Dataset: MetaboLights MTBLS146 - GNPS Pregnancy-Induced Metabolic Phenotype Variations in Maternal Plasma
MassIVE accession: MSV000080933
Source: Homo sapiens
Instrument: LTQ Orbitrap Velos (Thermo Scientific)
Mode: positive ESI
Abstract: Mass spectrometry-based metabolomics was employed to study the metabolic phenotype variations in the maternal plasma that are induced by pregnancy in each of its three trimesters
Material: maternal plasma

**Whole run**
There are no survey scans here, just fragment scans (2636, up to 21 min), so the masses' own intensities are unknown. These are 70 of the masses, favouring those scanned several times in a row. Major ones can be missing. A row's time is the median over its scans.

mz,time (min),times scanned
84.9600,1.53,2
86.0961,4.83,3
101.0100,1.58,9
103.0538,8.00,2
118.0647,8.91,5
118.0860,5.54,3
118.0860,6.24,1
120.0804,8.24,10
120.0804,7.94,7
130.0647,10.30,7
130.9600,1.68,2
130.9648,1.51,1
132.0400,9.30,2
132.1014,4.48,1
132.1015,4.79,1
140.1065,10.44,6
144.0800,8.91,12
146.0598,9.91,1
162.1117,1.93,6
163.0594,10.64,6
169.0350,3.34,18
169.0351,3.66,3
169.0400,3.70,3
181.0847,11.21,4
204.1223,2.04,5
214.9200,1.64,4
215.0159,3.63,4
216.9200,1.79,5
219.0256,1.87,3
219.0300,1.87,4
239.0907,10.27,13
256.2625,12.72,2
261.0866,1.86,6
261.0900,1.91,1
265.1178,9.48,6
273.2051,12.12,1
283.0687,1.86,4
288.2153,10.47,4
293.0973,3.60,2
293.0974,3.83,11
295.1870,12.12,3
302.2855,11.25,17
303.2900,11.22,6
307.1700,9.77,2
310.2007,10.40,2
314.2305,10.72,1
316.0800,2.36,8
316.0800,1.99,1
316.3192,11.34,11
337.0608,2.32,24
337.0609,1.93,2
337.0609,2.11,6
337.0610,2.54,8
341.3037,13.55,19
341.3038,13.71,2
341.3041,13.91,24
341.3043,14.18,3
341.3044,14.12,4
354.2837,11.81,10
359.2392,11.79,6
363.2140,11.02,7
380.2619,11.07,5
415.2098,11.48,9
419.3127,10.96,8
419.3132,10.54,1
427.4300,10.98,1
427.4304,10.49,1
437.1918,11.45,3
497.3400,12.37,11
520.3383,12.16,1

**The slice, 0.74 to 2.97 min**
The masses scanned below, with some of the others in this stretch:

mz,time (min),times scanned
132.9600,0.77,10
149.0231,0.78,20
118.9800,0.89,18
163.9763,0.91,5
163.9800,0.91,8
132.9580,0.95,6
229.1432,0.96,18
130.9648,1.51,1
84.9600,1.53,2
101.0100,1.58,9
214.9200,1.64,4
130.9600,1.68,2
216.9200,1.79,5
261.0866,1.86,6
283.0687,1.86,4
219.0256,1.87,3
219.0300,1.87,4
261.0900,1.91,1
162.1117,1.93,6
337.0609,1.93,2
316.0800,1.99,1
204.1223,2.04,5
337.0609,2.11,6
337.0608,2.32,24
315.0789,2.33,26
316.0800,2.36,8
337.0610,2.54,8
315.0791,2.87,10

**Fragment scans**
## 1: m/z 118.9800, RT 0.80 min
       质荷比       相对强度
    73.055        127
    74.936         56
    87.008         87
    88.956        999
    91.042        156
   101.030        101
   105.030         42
Likely inorganic or metal-containing ion. This scan alone may not settle the call.

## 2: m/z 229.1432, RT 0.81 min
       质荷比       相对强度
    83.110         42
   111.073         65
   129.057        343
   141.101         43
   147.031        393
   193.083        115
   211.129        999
Tentative composition C12H21O4+. This scan alone may not settle the call. Much of the strong signal is not assigned to this ion.

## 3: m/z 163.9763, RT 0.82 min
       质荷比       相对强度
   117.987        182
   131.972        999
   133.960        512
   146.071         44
Likely inorganic or metal-containing ion. This scan alone may not settle the call.

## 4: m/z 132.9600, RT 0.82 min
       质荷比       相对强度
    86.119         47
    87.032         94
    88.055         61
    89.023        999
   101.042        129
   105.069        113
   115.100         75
Likely inorganic or metal-containing ion. This scan alone may not settle the call.

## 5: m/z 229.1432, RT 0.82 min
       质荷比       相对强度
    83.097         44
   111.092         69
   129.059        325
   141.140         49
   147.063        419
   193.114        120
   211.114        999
Composition C12H21O4+; not identified further. This scan alone may not settle the call. Much of the strong signal is not assigned to this ion.

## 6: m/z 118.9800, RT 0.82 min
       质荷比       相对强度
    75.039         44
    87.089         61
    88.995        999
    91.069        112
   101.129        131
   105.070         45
Likely inorganic or metal-containing ion. This scan alone may not settle the call.

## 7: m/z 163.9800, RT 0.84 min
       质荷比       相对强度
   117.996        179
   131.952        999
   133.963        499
Probably not a sample metabolite as such: iron adduct ion, FeC6H6NO+. This scan alone may not settle the call.

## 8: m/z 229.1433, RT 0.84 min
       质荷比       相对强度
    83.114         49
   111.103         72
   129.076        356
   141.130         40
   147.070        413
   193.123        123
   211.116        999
Composition C12H21O4+; not identified further. This scan alone may not settle the call. Much of the strong signal is not assigned to this ion.

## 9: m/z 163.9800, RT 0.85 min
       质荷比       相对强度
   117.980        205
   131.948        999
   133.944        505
Likely inorganic or metal-containing ion. This scan alone may not settle the call.

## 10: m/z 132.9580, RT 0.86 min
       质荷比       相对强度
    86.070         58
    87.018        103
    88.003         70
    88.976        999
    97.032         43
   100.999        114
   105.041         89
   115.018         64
Likely inorganic or metal-containing ion. This scan alone may not settle the call.

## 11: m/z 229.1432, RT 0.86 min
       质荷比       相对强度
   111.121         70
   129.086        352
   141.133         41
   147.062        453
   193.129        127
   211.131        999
Ion C12H21O4+, likely [M+H]+ of C12H20O4; structure open.
Assigned peaks: 211.131 C12H19O3+ loss of H2O

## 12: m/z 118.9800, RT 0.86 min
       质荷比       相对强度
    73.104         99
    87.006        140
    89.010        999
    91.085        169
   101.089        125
Likely inorganic or metal-containing ion. This scan alone may not settle the call.

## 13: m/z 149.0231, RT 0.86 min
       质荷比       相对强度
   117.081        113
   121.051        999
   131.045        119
Tentative composition C8H5O3+. This scan alone may not settle the call. Much of the strong signal is not assigned to this ion.

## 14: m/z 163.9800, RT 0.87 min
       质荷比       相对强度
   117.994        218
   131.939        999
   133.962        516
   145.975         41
Likely inorganic or metal-containing ion. This scan alone may not settle the call.

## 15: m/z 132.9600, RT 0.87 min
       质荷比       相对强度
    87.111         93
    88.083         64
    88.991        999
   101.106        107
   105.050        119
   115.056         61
Likely inorganic or metal-containing ion. This scan alone may not settle the call.

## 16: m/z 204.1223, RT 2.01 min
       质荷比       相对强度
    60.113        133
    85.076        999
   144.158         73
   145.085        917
Composition C9H18NO4+; not identified further. This scan alone may not settle the call. Much of the strong signal is not assigned to this ion.

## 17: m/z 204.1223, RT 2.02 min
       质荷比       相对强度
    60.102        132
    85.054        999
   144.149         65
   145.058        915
Composition C9H18NO4+; not identified further. This scan alone may not settle the call. Much of the strong signal is not assigned to this ion.

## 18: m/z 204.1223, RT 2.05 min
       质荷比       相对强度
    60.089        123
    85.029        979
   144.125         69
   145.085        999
Composition C9H18NO4+; not identified further. Class: Carboxylic acids and derivatives. This scan alone may not settle the call.
Assigned peaks: 85.029 C4H5O2+ loss of C5H13NO2; 145.085 C7H13O3+ loss of C2H5NO

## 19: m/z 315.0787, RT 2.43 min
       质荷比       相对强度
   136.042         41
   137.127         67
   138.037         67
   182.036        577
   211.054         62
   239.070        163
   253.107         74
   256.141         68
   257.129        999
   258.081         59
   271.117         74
Tentative composition C10H16N2NaO8+. This scan alone may not settle the call. Much of the strong signal is not assigned to this ion.

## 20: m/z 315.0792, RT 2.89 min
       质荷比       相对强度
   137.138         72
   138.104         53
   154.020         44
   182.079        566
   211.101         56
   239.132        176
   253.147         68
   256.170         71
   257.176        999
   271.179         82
Tentative composition C10H16N2NaO8+. This scan alone may not settle the call. Much of the strong signal is not assigned to this ion.

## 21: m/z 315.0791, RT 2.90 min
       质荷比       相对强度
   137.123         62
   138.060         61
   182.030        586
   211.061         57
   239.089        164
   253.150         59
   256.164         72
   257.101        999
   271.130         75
Tentative composition C10H16N2NaO8+. This scan alone may not settle the call. Much of the strong signal is not assigned to this ion.

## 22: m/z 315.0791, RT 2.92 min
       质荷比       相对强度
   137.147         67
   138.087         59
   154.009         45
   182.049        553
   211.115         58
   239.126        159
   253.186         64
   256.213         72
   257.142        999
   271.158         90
Composition C10H16N2NaO8+; not identified further. This scan alone may not settle the call. Much of the strong signal is not assigned to this ion.

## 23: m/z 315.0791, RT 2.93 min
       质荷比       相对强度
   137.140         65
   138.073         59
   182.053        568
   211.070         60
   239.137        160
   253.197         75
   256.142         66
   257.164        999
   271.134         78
Tentative composition C10H16N2NaO8+. This scan alone may not settle the call. Much of the strong signal is not assigned to this ion.

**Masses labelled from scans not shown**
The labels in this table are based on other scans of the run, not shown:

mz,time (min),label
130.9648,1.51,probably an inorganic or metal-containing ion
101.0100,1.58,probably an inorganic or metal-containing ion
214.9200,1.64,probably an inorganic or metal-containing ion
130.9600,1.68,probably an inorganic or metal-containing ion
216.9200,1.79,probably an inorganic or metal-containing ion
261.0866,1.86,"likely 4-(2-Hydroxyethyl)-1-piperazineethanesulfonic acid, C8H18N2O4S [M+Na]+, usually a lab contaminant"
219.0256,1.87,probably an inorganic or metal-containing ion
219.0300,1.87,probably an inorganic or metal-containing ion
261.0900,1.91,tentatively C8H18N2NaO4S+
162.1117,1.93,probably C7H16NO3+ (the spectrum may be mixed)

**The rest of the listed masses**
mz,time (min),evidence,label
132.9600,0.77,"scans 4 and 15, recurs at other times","probably an inorganic or metal-containing ion (perhaps background, or a peak's tail)"
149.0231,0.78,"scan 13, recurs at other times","tentatively C8H5O3+ (the spectrum may be mixed) (perhaps background, or a peak's tail)"
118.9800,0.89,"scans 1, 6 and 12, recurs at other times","probably an inorganic or metal-containing ion (perhaps background, or a peak's tail)"
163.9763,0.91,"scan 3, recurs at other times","probably an inorganic or metal-containing ion (perhaps background, or a peak's tail)"
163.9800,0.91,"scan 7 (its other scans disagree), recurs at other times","probably an iron adduct ion (perhaps background, or a peak's tail)"
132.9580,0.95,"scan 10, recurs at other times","probably an inorganic or metal-containing ion (perhaps background, or a peak's tail)"
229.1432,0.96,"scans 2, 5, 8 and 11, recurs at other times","probably C12H20O4 [M+H]+ (perhaps background, or a peak's tail)"
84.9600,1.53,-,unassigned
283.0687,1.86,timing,"probably [M+2Na-H]+ of the molecule that gives 261.0866 (C8H18N2O4S), usually a lab contaminant"
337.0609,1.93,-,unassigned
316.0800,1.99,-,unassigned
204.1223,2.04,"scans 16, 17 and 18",probably C9H18NO4+ (the spectrum may be mixed)
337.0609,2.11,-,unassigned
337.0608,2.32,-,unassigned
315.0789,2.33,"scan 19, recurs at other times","tentatively C10H16N2NaO8+ (the spectrum may be mixed) (perhaps background, or a peak's tail)"
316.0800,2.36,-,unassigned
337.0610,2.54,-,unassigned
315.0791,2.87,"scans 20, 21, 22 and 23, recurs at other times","tentatively C10H16N2NaO8+ (the spectrum may be mixed) (perhaps background, or a peak's tail)"

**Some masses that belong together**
- At 1.86 min, 2 masses probably come from one molecule, likely 4-(2-Hydroxyethyl)-1-piperazineethanesulfonic acid (C8H18N2O4S), usually a lab contaminant: 261.0866 [M+Na]+ and 283.0687 [M+2Na-H]+.